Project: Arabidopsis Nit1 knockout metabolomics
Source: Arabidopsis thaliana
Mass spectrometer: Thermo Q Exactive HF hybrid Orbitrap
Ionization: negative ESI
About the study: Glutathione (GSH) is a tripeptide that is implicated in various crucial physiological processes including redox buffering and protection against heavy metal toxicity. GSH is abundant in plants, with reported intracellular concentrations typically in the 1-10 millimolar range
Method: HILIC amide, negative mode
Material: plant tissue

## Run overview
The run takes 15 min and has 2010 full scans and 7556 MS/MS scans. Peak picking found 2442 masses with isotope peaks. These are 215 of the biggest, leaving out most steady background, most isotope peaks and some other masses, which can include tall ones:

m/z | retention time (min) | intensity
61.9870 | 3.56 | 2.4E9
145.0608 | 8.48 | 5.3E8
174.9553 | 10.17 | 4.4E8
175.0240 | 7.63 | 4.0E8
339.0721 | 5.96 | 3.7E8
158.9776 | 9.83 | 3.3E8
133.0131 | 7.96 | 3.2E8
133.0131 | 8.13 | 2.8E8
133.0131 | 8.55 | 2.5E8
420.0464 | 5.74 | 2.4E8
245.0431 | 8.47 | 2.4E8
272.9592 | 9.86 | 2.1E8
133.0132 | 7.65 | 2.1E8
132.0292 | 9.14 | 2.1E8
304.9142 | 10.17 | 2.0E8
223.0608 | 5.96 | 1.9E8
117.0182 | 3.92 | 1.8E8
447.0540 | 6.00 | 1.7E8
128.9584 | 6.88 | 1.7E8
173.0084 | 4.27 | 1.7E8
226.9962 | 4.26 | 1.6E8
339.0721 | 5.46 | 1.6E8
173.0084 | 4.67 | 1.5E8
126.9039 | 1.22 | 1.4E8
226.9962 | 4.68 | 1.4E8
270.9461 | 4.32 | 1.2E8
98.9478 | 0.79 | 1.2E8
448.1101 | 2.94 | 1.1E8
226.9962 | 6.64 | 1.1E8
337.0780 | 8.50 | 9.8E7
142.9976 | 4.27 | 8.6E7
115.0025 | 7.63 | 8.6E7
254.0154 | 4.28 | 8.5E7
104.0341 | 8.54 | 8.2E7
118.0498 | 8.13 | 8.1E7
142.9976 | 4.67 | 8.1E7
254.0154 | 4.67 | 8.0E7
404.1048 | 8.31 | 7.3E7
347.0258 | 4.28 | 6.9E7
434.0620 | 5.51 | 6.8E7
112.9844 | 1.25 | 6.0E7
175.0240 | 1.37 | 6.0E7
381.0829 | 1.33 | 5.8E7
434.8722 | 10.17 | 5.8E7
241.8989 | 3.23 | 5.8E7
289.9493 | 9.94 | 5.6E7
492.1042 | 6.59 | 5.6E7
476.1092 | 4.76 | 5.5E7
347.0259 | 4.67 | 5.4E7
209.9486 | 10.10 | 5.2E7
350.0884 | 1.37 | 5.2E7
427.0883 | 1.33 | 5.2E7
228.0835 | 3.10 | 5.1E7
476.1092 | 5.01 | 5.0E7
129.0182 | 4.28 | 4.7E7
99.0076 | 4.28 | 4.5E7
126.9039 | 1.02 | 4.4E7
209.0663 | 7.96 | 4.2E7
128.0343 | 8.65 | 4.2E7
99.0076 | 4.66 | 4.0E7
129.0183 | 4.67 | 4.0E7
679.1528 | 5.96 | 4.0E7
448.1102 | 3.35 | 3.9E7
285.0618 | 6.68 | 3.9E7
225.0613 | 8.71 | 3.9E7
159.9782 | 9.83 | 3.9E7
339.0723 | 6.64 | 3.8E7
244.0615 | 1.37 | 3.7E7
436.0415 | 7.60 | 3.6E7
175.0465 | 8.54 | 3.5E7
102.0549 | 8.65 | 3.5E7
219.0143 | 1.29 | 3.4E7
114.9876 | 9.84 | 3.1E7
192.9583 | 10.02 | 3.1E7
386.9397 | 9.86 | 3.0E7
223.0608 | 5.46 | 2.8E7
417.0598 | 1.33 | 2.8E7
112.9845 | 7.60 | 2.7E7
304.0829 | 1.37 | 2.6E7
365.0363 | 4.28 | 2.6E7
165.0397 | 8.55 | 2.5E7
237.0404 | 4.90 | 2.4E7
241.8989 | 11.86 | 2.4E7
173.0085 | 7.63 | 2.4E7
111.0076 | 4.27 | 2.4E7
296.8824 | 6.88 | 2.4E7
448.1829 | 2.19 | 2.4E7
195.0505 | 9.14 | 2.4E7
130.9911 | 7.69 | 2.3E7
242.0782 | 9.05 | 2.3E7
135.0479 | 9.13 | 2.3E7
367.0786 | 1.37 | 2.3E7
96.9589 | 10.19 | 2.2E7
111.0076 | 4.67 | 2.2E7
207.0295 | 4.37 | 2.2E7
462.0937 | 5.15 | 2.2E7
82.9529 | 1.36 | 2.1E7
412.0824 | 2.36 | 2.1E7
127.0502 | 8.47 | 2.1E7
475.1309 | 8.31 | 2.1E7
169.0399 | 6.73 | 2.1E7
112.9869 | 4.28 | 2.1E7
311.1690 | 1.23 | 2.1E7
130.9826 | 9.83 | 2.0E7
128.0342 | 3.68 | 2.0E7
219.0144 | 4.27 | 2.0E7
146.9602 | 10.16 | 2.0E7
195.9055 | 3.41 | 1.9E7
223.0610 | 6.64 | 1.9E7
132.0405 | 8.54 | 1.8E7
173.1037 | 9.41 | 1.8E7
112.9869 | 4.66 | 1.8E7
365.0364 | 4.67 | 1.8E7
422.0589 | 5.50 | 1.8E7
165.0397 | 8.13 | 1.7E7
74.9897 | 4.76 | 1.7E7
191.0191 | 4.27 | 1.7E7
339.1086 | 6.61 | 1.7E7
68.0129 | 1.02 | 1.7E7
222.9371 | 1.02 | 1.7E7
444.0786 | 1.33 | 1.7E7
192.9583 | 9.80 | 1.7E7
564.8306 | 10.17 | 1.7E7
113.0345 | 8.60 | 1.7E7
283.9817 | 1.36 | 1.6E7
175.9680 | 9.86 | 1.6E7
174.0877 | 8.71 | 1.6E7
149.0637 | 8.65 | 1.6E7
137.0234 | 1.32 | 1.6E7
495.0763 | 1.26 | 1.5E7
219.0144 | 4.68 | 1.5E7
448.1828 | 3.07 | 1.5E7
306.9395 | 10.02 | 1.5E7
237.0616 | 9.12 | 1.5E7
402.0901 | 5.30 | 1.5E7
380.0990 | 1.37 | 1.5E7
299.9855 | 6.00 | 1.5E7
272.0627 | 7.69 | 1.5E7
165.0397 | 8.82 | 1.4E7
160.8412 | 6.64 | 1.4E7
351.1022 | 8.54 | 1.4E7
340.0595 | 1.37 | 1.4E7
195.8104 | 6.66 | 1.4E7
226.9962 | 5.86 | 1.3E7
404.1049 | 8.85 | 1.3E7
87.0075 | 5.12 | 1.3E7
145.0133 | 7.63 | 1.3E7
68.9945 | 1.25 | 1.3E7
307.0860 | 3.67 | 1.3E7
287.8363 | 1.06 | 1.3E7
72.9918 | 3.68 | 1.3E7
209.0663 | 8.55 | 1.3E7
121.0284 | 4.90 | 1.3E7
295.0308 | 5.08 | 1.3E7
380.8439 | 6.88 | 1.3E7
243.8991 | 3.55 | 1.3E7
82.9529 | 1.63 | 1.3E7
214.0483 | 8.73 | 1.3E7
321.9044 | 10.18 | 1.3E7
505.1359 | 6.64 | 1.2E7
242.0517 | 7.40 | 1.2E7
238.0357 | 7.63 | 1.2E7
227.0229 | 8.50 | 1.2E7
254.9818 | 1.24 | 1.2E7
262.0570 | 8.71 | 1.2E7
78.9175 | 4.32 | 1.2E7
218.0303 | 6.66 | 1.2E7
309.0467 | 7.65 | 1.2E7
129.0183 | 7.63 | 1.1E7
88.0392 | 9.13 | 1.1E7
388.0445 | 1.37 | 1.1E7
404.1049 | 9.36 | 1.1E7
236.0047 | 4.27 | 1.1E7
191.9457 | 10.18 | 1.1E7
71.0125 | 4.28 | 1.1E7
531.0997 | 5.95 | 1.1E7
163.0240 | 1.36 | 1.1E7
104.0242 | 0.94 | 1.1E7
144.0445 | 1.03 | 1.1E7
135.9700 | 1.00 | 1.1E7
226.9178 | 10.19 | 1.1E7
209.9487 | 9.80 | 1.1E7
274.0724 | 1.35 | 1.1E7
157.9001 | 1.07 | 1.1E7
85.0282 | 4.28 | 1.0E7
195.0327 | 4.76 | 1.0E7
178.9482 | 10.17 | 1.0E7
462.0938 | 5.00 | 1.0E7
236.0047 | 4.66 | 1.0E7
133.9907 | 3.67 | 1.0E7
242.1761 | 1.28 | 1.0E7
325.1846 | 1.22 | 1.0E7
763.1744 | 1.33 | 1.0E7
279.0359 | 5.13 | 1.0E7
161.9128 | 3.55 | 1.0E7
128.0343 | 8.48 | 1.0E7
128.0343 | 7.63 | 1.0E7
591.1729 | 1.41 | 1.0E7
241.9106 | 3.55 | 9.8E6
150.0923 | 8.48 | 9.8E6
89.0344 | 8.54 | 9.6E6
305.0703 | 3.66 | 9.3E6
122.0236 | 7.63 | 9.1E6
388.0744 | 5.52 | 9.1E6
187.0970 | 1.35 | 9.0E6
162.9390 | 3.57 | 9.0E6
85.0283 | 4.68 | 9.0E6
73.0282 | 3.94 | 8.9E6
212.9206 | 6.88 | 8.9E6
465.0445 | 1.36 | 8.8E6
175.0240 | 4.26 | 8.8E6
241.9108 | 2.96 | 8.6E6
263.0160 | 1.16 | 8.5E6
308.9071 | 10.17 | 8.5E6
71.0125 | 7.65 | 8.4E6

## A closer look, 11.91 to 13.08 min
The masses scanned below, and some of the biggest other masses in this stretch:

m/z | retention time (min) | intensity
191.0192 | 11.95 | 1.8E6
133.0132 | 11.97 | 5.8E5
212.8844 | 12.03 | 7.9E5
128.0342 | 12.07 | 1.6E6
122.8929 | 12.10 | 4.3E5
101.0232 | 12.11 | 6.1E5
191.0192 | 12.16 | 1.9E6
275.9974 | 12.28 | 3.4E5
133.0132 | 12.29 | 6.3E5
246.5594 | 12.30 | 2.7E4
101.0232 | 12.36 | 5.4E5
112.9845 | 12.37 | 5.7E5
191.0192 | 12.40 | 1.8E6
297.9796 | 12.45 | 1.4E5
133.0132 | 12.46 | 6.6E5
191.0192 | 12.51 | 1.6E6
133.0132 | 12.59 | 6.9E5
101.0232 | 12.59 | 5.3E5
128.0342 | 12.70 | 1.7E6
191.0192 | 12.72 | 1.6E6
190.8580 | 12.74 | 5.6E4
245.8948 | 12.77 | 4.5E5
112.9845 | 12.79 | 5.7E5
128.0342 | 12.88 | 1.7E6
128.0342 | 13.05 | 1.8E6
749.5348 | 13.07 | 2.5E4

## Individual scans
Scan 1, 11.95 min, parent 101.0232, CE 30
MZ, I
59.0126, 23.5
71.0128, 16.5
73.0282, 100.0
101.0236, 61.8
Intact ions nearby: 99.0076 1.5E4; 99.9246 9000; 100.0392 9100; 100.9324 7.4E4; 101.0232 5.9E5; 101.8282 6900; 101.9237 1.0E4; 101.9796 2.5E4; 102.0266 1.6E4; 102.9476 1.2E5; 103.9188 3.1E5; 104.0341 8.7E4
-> Composition C4H5O3-; not identified further. (p = 0.91).
Annotated peaks:
m/z 59.0126 C2H3O2- (loss of C2H2O)
m/z 71.0128 C3H3O2- (loss of CH2O)
m/z 73.0282 C3H5O2- (loss of CO)
m/z 101.0236 precursor

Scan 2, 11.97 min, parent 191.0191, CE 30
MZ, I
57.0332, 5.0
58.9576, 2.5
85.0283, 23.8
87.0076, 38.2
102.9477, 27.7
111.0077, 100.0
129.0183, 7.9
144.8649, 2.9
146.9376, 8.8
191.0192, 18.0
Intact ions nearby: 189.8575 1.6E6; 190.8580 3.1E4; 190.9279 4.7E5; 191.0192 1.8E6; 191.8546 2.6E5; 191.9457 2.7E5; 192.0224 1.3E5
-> Neutral formula C6H8O7 ([M-H]-); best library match Citric acid, SMILES O=C(O)CC(O)(CC(=O)O)C(=O)O. Belongs to Organic acids and derivatives > Carboxylic acids and derivatives.
Annotated peaks:
m/z 57.0332 C3H5O-
m/z 85.0283 C4H5O2-
m/z 87.0076 C3H3O3-
m/z 111.0077 C5H3O3- (loss of CH4O4)
m/z 129.0183 C5H5O4- (loss of CH2O3)
m/z 191.0192 precursor

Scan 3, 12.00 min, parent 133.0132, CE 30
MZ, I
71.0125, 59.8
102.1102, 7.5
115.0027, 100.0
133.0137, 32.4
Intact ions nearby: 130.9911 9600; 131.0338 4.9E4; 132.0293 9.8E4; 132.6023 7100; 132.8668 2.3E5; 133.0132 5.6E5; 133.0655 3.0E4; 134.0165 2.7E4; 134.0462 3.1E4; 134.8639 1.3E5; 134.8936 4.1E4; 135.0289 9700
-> Composition C4H5O5-; not identified further. (p = 0.92).
Annotated peaks:
m/z 71.0125 C3H3O2- (loss of CH2O3)
m/z 115.0027 C4H3O4- (loss of H2O)
m/z 133.0137 precursor

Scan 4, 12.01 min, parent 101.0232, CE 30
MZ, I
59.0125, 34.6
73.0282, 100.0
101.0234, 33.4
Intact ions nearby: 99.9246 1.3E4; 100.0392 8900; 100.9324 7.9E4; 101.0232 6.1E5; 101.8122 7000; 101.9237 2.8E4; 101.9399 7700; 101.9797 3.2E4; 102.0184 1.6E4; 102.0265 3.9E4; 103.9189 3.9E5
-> Composition C4H5O3-; not identified further. (p = 0.91).
Annotated peaks:
m/z 59.0125 C2H3O2- (loss of C2H2O)
m/z 73.0282 C3H5O2- (loss of CO)
m/z 101.0234 precursor

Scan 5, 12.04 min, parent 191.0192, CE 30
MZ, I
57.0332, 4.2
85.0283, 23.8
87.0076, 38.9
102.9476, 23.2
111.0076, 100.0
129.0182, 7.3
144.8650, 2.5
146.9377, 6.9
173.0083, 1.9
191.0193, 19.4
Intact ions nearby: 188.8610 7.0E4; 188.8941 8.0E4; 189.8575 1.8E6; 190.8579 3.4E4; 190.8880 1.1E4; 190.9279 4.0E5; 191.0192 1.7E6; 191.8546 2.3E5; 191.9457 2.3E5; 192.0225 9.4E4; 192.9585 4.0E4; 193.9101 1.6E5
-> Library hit: Citric acid; C6H8O7; [M-H]-; O=C(O)CC(O)(CC(=O)O)C(=O)O. Stereochemistry is not determined. Belongs to Organic acids and derivatives / Carboxylic acids and derivatives.
Annotated peaks:
m/z 57.0332 C3H5O-
m/z 85.0283 C4H5O2-
m/z 87.0076 C3H3O3-
m/z 111.0076 C5H3O3- (loss of CH4O4)
m/z 129.0182 C5H5O4- (loss of CH2O3)
m/z 173.0083 C6H5O6- (loss of H2O)
m/z 191.0193 precursor

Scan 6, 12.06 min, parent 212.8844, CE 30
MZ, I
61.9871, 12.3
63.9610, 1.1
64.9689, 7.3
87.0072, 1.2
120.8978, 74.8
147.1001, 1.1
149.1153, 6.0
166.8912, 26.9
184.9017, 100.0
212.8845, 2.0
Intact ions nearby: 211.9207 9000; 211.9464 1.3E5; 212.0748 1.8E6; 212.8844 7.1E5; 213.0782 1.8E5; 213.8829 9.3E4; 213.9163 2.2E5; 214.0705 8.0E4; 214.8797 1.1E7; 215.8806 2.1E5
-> Reads as inorganic or metal-containing ion. (p = 0.80)

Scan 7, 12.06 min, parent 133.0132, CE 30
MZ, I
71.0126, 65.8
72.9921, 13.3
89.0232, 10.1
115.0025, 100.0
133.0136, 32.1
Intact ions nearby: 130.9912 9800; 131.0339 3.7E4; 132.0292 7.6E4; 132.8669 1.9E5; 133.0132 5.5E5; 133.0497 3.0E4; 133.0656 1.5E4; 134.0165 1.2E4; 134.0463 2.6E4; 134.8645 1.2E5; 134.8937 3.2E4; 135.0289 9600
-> Composition C4H5O5-; not identified further. (p = 0.92).
Annotated peaks:
m/z 71.0126 C3H3O2- (loss of CH2O3)
m/z 72.9921 C2HO3- (loss of C2H4O2)
m/z 89.0232 C3H5O3- (loss of CO2)
m/z 115.0025 C4H3O4- (loss of H2O)
m/z 133.0136 precursor

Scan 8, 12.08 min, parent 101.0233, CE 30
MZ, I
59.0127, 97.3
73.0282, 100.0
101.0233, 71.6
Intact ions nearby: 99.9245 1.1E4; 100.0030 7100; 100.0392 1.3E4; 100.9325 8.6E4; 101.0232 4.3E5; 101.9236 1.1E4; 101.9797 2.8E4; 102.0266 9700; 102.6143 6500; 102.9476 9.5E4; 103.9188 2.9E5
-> Composition C4H5O3-; not identified further. (p = 0.91).
Annotated peaks:
m/z 59.0127 C2H3O2- (loss of C2H2O)
m/z 73.0282 C3H5O2- (loss of CO)
m/z 101.0233 precursor

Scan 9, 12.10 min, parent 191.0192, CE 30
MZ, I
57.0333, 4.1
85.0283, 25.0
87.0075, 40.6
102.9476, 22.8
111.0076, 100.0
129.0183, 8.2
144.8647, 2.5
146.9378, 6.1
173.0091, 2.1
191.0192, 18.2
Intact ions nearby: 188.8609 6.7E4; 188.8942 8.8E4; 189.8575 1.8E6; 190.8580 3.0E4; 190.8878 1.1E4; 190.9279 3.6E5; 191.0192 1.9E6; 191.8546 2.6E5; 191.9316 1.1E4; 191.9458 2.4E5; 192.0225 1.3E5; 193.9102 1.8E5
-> [M-H]- of Citric acid (C6H8O7); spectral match. O=C(O)CC(O)(CC(=O)O)C(=O)O. Class: Organic acids and derivatives > Carboxylic acids and derivatives.
Annotated peaks:
m/z 57.0333 C3H5O-
m/z 85.0283 C4H5O2-
m/z 87.0075 C3H3O3-
m/z 111.0076 C5H3O3- (loss of CH4O4)
m/z 129.0183 C5H5O4- (loss of CH2O3)
m/z 173.0091 C6H5O6- (loss of H2O)
m/z 191.0192 precursor

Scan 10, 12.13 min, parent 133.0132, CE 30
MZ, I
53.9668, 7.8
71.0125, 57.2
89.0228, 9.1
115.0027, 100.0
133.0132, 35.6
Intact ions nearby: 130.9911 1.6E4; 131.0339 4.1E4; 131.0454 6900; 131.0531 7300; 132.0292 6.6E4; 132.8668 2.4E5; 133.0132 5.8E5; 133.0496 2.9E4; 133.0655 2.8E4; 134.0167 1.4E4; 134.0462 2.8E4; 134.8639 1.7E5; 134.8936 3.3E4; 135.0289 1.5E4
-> Composition C4H5O5-; not identified further. (p = 0.92).
Annotated peaks:
m/z 71.0125 C3H3O2- (loss of CH2O3)
m/z 89.0228 C3H5O3- (loss of CO2)
m/z 115.0027 C4H3O4- (loss of H2O)
m/z 133.0132 precursor

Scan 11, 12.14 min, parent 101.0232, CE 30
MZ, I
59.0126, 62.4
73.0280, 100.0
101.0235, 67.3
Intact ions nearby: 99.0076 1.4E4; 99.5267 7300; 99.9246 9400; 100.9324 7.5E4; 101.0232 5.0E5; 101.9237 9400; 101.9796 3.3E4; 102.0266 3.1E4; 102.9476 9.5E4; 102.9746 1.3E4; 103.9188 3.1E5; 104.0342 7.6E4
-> Composition C4H5O3-; not identified further. (p = 0.91).
Annotated peaks:
m/z 59.0126 C2H3O2- (loss of C2H2O)
m/z 73.0280 C3H5O2- (loss of CO)
m/z 101.0235 precursor

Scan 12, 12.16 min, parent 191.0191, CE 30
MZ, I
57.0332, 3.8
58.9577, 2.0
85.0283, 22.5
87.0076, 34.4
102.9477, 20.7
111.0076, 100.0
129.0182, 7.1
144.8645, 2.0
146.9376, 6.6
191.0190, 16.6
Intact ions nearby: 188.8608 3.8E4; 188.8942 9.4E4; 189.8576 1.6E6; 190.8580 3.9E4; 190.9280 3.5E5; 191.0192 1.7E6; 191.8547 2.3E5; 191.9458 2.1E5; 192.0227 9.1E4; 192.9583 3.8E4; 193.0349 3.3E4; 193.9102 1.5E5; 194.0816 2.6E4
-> Putatively Citric acid (C6H8O7, [M-H]-): OC(=O)CC(O)(CC(=O)O)C(=O)O. (Carboxylic acids and derivatives).
Annotated peaks:
m/z 57.0332 C3H5O-
m/z 85.0283 C4H5O2-
m/z 87.0076 C3H3O3-
m/z 111.0076 C5H3O3- (loss of CH4O4)
m/z 129.0182 C5H5O4- (loss of CH2O3)
m/z 191.0190 precursor

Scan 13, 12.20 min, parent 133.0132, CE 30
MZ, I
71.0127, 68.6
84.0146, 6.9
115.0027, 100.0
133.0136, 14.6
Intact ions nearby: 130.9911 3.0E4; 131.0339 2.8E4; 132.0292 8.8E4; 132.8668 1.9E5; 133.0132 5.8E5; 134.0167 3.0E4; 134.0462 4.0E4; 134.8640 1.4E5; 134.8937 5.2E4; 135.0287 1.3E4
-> Composition C4H5O5-; not identified further. (p = 0.92).
Annotated peaks:
m/z 71.0127 C3H3O2- (loss of CH2O3)
m/z 115.0027 C4H3O4- (loss of H2O)
m/z 133.0136 precursor

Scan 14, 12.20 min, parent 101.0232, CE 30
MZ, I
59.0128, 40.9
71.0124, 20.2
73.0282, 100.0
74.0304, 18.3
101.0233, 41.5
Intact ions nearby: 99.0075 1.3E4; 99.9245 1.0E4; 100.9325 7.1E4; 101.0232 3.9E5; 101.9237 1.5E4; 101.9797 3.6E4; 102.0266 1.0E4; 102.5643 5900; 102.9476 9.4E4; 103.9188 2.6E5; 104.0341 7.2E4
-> Composition C4H5O3-; not identified further. (p = 0.91).
Annotated peaks:
m/z 59.0128 C2H3O2- (loss of C2H2O)
m/z 71.0124 C3H3O2- (loss of CH2O)
m/z 73.0282 C3H5O2- (loss of CO)
m/z 101.0233 precursor

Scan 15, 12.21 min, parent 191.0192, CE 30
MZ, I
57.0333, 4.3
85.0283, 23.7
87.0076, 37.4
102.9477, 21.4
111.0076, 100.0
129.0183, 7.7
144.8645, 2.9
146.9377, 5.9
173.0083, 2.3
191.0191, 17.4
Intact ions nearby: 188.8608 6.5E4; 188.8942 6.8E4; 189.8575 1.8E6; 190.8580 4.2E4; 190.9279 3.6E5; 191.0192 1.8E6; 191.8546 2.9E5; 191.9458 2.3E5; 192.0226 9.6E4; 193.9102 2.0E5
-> Citric acid, C6H8O7, [M-H]-, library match (level 2). SMILES O=C(O)CC(O)(CC(=O)O)C(=O)O. (Organic acids and derivatives / Carboxylic acids and derivatives).
Annotated peaks:
m/z 57.0333 C3H5O-
m/z 85.0283 C4H5O2-
m/z 87.0076 C3H3O3-
m/z 111.0076 C5H3O3- (loss of CH4O4)
m/z 129.0183 C5H5O4- (loss of CH2O3)
m/z 173.0083 C6H5O6- (loss of H2O)
m/z 191.0191 precursor

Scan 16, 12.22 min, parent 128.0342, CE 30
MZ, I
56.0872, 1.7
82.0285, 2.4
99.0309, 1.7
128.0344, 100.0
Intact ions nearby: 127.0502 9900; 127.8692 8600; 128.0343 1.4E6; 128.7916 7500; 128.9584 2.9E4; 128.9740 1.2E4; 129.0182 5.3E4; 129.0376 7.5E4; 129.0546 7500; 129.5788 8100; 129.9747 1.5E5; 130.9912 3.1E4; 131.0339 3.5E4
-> Composition C5H6NO3-; not identified further. (p = 0.92).
Annotated peaks:
m/z 82.0285 C4H4NO- (loss of CH2O2)
m/z 128.0344 precursor

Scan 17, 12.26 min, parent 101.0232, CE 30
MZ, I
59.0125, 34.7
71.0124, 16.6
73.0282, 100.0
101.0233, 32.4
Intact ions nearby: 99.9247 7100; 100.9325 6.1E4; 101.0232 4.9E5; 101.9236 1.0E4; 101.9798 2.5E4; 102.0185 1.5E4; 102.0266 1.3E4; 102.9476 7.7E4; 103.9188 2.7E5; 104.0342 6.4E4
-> Composition C4H5O3-; not identified further. (p = 0.91).
Annotated peaks:
m/z 59.0125 C2H3O2- (loss of C2H2O)
m/z 71.0124 C3H3O2- (loss of CH2O)
m/z 73.0282 C3H5O2- (loss of CO)
m/z 101.0233 precursor

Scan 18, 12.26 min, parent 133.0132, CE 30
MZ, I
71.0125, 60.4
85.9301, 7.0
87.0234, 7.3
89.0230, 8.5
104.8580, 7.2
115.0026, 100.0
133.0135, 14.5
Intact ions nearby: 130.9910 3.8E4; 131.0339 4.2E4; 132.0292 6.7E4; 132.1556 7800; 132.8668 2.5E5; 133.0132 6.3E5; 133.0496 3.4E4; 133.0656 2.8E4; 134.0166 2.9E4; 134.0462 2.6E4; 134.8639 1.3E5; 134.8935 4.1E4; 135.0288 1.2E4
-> Composition C4H5O5-; not identified further. (p = 0.92).
Annotated peaks:
m/z 71.0125 C3H3O2- (loss of CH2O3)
m/z 89.0230 C3H5O3- (loss of CO2)
m/z 115.0026 C4H3O4- (loss of H2O)
m/z 133.0135 precursor

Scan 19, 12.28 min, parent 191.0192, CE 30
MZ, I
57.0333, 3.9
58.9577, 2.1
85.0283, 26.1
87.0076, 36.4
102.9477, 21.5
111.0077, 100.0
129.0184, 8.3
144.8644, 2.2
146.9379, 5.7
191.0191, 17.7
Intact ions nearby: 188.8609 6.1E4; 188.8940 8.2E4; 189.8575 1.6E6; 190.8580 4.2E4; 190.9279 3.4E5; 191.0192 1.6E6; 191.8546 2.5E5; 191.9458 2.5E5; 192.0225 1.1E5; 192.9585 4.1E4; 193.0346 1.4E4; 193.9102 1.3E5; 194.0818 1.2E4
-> Putatively Citric acid (C6H8O7, [M-H]-): O=C(O)CC(O)(CC(=O)O)C(=O)O Isomers are not excluded. Belongs to Organic acids and derivatives / Carboxylic acids and derivatives.
Annotated peaks:
m/z 57.0333 C3H5O-
m/z 85.0283 C4H5O2-
m/z 87.0076 C3H3O3-
m/z 111.0077 C5H3O3- (loss of CH4O4)
m/z 129.0184 C5H5O4- (loss of CH2O3)
m/z 191.0191 precursor

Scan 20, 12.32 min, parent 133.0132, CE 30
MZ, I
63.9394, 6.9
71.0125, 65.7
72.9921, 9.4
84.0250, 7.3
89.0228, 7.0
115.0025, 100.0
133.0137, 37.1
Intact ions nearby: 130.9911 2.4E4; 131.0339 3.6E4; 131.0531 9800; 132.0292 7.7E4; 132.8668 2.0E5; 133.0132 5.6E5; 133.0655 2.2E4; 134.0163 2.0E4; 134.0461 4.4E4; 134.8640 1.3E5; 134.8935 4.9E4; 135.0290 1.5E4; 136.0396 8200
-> Composition C4H5O5-; not identified further. (p = 0.92).
Annotated peaks:
m/z 71.0125 C3H3O2- (loss of CH2O3)
m/z 72.9921 C2HO3- (loss of C2H4O2)
m/z 89.0228 C3H5O3- (loss of CO2)
m/z 115.0025 C4H3O4- (loss of H2O)
m/z 133.0137 precursor

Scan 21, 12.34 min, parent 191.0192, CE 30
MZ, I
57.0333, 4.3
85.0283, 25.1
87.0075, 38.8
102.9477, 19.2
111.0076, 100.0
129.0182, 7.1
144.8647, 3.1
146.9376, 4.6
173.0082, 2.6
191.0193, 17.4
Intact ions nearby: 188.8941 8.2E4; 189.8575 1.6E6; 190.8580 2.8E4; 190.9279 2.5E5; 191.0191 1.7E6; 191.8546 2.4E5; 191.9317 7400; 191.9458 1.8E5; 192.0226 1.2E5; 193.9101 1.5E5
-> C6H8O7, seen as [M-H]-. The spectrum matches Citric acid, O=C(O)CC(O)(CC(=O)O)C(=O)O (MSI level 2). Stereochemistry is not determined. Belongs to Organic acids and derivatives > Carboxylic acids and derivatives.
Annotated peaks:
m/z 57.0333 C3H5O-
m/z 85.0283 C4H5O2-
m/z 87.0075 C3H3O3-
m/z 111.0076 C5H3O3- (loss of CH4O4)
m/z 129.0182 C5H5O4- (loss of CH2O3)
m/z 173.0082 C6H5O6- (loss of H2O)
m/z 191.0193 precursor

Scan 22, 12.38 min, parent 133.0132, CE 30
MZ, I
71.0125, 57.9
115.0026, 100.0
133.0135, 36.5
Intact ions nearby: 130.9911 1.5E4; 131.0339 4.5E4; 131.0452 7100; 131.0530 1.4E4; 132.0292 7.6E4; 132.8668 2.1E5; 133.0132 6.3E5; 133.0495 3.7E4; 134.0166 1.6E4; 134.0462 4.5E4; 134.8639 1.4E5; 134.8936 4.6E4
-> Composition C4H5O5-; not identified further. (p = 0.92).
Annotated peaks:
m/z 71.0125 C3H3O2- (loss of CH2O3)
m/z 115.0026 C4H3O4- (loss of H2O)
m/z 133.0135 precursor

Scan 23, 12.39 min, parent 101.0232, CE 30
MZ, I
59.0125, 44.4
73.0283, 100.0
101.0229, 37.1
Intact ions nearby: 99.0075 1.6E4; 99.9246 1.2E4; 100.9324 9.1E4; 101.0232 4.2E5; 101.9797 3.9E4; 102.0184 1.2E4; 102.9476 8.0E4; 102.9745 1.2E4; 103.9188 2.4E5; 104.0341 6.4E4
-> Composition C4H5O3-; not identified further. (p = 0.91).
Annotated peaks:
m/z 59.0125 C2H3O2- (loss of C2H2O)
m/z 73.0283 C3H5O2- (loss of CO)
m/z 101.0229 precursor

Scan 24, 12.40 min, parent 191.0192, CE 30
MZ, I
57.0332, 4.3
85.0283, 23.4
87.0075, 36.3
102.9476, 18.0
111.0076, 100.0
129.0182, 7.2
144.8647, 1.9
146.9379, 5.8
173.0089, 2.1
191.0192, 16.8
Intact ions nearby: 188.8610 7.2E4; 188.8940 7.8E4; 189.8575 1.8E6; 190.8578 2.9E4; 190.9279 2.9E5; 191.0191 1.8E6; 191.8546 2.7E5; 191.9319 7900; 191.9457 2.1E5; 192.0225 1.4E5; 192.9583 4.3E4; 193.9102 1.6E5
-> Putatively Citric acid (C6H8O7, [M-H]-): O=C(O)CC(O)(CC(=O)O)C(=O)O. Class: Organic acids and derivatives / Carboxylic acids and derivatives.
Annotated peaks:
m/z 57.0332 C3H5O-
m/z 85.0283 C4H5O2-
m/z 87.0075 C3H3O3-
m/z 111.0076 C5H3O3- (loss of CH4O4)
m/z 129.0182 C5H5O4- (loss of CH2O3)
m/z 173.0089 C6H5O6- (loss of H2O)
m/z 191.0192 precursor

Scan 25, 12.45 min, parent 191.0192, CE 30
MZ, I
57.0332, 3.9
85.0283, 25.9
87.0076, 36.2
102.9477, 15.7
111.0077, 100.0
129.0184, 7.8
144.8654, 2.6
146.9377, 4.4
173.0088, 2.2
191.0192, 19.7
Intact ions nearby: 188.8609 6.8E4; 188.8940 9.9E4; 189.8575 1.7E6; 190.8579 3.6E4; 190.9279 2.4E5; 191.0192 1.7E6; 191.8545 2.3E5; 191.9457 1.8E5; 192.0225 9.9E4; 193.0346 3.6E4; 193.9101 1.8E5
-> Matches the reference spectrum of Citric acid. Formula C6H8O7, ion [M-H]-, structure O=C(O)CC(O)(CC(=O)O)C(=O)O. No standard was run, so an isomer is possible. Class: Organic acids and derivatives > Carboxylic acids and derivatives.
Annotated peaks:
m/z 57.0332 C3H5O-
m/z 85.0283 C4H5O2-
m/z 87.0076 C3H3O3-
m/z 111.0077 C5H3O3- (loss of CH4O4)
m/z 129.0184 C5H5O4- (loss of CH2O3)
m/z 173.0088 C6H5O6- (loss of H2O)
m/z 191.0192 precursor

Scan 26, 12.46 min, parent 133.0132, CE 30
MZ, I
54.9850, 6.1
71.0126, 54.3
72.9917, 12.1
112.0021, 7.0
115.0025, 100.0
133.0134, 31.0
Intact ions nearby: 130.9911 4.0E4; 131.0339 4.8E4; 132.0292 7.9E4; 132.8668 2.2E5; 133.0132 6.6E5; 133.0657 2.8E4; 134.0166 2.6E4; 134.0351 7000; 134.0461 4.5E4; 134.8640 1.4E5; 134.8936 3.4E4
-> Composition C4H5O5-; not identified further. (p = 0.92).
Annotated peaks:
m/z 71.0126 C3H3O2- (loss of CH2O3)
m/z 72.9917 C2HO3- (loss of C2H4O2)
m/z 115.0025 C4H3O4- (loss of H2O)
m/z 133.0134 precursor

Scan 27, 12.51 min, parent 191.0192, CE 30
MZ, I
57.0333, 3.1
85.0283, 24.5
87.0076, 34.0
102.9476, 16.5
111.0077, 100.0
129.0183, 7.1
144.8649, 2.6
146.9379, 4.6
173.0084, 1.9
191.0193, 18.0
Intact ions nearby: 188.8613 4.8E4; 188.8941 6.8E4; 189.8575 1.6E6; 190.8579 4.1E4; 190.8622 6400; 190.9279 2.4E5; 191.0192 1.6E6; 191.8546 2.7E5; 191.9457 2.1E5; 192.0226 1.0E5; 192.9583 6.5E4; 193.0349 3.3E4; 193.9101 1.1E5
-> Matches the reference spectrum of Citric acid. Formula C6H8O7, ion [M-H]-, structure O=C(O)CC(O)(CC(=O)O)C(=O)O. Stereochemistry is not determined. (Organic acids and derivatives > Carboxylic acids and derivatives).
Annotated peaks:
m/z 57.0333 C3H5O-
m/z 85.0283 C4H5O2-
m/z 87.0076 C3H3O3-
m/z 111.0077 C5H3O3- (loss of CH4O4)
m/z 129.0183 C5H5O4- (loss of CH2O3)
m/z 173.0084 C6H5O6- (loss of H2O)
m/z 191.0193 precursor

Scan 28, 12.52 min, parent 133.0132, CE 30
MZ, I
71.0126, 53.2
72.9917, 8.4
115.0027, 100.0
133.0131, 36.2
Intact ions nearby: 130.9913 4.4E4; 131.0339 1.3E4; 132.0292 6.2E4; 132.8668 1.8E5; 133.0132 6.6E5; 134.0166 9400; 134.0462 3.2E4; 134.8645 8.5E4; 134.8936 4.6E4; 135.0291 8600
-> Composition C4H5O5-; not identified further. (p = 0.92).
Annotated peaks:
m/z 71.0126 C3H3O2- (loss of CH2O3)
m/z 72.9917 C2HO3- (loss of C2H4O2)
m/z 115.0027 C4H3O4- (loss of H2O)
m/z 133.0131 precursor

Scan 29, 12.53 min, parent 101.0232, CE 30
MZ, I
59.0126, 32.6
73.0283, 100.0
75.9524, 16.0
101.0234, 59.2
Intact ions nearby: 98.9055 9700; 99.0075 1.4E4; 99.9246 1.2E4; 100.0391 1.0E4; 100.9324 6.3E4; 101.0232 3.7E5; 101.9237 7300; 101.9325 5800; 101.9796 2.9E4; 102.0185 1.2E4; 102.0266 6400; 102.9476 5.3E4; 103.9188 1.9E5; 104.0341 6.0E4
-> Composition C4H5O3-; not identified further. (p = 0.90).
Annotated peaks:
m/z 59.0126 C2H3O2- (loss of C2H2O)
m/z 73.0283 C3H5O2- (loss of CO)
m/z 101.0234 precursor

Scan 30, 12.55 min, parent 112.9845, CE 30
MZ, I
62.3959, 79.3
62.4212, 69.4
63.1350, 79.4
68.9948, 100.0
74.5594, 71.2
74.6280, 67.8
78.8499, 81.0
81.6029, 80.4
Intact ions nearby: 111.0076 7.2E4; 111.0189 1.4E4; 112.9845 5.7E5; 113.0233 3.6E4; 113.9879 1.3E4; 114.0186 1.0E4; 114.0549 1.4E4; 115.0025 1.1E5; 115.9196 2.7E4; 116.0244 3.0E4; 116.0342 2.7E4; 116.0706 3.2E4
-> Composition C2F3O2-; not identified further. A better scan would help confirm this. Much of the strong signal is not assigned to this ion.

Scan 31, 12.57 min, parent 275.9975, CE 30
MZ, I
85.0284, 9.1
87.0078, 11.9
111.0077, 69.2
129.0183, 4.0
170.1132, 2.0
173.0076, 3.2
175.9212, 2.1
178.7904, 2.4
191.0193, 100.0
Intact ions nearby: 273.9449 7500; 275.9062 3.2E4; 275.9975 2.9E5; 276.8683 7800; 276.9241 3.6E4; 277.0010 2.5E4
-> Tentative formulas, best first: C9H10NO5S2- 0.19.

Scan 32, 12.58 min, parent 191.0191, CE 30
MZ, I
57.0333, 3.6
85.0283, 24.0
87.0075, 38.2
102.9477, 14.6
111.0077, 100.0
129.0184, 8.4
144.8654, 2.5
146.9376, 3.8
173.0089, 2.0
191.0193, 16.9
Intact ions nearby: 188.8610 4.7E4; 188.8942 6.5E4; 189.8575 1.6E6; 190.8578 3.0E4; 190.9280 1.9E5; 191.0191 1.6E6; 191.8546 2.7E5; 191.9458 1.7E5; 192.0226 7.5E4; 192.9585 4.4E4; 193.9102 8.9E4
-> C6H8O7, seen as [M-H]-. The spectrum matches Citric acid, O=C(O)CC(O)(CC(=O)O)C(=O)O (MSI level 2). Compound class: Organic acids and derivatives > Carboxylic acids and derivatives.
Annotated peaks:
m/z 57.0333 C3H5O-
m/z 85.0283 C4H5O2-
m/z 87.0075 C3H3O3-
m/z 111.0077 C5H3O3- (loss of CH4O4)
m/z 129.0184 C5H5O4- (loss of CH2O3)
m/z 173.0089 C6H5O6- (loss of H2O)
m/z 191.0193 precursor

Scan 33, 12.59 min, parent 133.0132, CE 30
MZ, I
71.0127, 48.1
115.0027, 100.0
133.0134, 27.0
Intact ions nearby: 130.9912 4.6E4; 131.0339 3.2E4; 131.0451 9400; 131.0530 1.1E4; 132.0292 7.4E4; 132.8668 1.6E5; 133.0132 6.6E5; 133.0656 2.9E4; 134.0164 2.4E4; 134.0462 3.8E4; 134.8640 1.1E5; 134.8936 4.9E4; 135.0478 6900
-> Composition C4H5O5-; not identified further. (p = 0.92).
Annotated peaks:
m/z 71.0127 C3H3O2- (loss of CH2O3)
m/z 115.0027 C4H3O4- (loss of H2O)
m/z 133.0134 precursor

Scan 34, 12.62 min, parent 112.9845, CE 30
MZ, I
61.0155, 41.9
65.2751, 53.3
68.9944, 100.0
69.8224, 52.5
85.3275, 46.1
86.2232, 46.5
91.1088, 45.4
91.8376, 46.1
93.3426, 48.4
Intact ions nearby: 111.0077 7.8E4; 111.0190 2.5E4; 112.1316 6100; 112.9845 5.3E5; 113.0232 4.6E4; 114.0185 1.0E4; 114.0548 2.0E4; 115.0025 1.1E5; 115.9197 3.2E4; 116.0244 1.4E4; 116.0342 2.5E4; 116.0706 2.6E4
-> Composition C2F3O2-; not identified further. A better scan would help confirm this. Much of the strong signal is not assigned to this ion.

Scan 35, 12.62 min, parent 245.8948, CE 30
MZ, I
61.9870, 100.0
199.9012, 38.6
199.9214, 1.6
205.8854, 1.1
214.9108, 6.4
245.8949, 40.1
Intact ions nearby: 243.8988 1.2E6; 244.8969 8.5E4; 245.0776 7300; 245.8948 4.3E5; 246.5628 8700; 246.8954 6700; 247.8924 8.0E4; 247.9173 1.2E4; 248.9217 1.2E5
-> Reads as inorganic or metal-containing ion. A better scan would help confirm this. (p = 0.78)

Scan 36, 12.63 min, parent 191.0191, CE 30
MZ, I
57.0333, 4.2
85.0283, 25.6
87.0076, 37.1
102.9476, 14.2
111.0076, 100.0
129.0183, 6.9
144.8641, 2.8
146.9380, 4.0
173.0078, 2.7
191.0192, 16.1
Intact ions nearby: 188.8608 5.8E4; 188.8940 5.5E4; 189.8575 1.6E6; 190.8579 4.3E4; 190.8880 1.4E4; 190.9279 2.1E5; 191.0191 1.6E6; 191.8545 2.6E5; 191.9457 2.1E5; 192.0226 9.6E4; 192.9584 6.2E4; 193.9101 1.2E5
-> Level 2: Citric acid | C6H8O7 | [M-H]- | O=C(O)CC(O)(CC(=O)O)C(=O)O Stereochemistry is not determined. Class: Carboxylic acids and derivatives.
Annotated peaks:
m/z 57.0333 C3H5O-
m/z 85.0283 C4H5O2-
m/z 87.0076 C3H3O3-
m/z 111.0076 C5H3O3- (loss of CH4O4)
m/z 129.0183 C5H5O4- (loss of CH2O3)
m/z 173.0078 C6H5O6- (loss of H2O)
m/z 191.0192 precursor

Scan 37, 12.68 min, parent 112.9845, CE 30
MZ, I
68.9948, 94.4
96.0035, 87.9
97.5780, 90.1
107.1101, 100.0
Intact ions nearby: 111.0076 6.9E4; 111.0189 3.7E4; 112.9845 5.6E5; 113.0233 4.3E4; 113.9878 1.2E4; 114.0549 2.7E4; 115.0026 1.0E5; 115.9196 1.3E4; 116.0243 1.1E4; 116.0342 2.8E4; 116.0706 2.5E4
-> Composition C2F3O2-; not identified further. A better scan would help confirm this. Much of the strong signal is not assigned to this ion.

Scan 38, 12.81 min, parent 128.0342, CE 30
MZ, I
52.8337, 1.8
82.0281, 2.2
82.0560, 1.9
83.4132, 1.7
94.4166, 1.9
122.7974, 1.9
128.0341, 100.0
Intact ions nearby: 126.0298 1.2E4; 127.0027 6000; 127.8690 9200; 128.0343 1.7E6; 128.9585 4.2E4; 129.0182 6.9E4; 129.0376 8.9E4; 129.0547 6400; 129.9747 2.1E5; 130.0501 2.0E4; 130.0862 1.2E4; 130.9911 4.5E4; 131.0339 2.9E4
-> Best ion formula, uncertain: C5H6NO3-. A better scan would help confirm this.

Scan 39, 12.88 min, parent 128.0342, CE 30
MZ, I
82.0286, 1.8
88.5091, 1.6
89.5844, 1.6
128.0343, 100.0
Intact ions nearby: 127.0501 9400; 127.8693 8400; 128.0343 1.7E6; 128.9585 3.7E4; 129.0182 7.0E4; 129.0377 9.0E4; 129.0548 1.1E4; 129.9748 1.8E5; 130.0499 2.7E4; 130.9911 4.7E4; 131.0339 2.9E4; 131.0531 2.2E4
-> Best ion formula, uncertain: C5H6NO3-. A better scan would help confirm this.

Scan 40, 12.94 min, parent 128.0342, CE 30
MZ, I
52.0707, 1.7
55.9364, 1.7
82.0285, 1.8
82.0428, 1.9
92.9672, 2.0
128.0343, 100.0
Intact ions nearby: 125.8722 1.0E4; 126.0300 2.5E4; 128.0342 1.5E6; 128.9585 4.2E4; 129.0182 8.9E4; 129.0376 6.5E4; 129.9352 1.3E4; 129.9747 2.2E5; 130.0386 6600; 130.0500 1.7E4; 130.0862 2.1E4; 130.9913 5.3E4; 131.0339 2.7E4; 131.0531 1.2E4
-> Best ion formula, uncertain: C5H6NO3-.

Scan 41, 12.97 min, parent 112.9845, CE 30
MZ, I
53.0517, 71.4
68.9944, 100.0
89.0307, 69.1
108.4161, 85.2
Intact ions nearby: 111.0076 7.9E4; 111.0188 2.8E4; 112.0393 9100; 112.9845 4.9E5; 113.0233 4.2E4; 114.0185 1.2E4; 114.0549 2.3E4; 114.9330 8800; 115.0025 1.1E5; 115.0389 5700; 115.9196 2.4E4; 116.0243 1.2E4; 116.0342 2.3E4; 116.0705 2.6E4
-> [M-H]- of C2HF3O2, probably Trifluoroacetic acid, O=C(O)C(F)(F)F. Much of the strong signal is not assigned to this ion.

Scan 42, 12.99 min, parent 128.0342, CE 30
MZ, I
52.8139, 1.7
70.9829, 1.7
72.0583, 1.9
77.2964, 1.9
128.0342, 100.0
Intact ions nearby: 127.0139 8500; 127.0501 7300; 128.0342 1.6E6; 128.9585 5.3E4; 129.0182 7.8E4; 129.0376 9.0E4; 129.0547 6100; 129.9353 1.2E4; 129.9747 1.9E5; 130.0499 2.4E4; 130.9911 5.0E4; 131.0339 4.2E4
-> Composition C5H6NO3-; not identified further. A better scan would help confirm this.

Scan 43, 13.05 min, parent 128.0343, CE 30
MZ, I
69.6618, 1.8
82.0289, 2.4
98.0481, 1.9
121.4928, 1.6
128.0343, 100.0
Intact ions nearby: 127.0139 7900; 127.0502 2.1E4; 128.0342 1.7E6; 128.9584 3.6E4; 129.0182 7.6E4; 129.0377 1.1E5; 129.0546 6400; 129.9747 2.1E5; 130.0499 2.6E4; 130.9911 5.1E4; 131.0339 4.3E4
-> Composition C5H6NO3-; not identified further. A better scan would help confirm this.

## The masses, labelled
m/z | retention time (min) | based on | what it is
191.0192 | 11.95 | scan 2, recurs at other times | putatively Citric acid, C6H8O7 [M-H]- (perhaps background, or a peak's tail)
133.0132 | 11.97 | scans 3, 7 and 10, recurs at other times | C4H5O5- (perhaps background, or a peak's tail)
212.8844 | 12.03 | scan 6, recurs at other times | probably an inorganic or metal-containing ion (perhaps background, or a peak's tail)
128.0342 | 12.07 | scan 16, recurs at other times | C5H6NO3- (perhaps background, or a peak's tail)
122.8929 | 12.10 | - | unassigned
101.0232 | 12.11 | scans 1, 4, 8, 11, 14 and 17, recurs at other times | C4H5O3- (perhaps background, or a peak's tail)
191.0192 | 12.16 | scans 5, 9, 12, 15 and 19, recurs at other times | putatively Citric acid, C6H8O7 [M-H]- (perhaps background, or a peak's tail)
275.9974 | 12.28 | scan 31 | unassigned
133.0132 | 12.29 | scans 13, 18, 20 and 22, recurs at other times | C4H5O5- (perhaps background, or a peak's tail)
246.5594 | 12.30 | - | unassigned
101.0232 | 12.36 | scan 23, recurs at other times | C4H5O3- (perhaps background, or a peak's tail)
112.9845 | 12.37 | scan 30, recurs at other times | probably C2F3O2- (the spectrum may be mixed) (perhaps background, or a peak's tail)
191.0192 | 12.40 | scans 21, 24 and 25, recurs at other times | putatively Citric acid, C6H8O7 [M-H]- (perhaps background, or a peak's tail)
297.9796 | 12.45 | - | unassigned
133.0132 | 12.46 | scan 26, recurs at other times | C4H5O5- (perhaps background, or a peak's tail)
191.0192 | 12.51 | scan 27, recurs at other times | putatively Citric acid, C6H8O7 [M-H]- (perhaps background, or a peak's tail)
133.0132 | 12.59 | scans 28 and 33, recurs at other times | C4H5O5- (perhaps background, or a peak's tail)
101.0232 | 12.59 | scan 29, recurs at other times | C4H5O3- (perhaps background, or a peak's tail)
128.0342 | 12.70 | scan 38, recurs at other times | tentatively C5H6NO3- (perhaps background, or a peak's tail)
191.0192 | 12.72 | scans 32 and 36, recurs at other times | putatively Citric acid, C6H8O7 [M-H]- (perhaps background, or a peak's tail)
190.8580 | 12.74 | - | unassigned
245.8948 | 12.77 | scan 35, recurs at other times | probably an inorganic or metal-containing ion (perhaps background, or a peak's tail)
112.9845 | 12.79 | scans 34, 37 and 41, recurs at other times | likely Trifluoroacetic acid, C2HF3O2 [M-H]- (the spectrum may be mixed), usually a lab contaminant (perhaps background, or a peak's tail)
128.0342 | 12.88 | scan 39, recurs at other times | tentatively C5H6NO3- (perhaps background, or a peak's tail)
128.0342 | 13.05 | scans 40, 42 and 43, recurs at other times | tentatively C5H6NO3- (perhaps background, or a peak's tail)
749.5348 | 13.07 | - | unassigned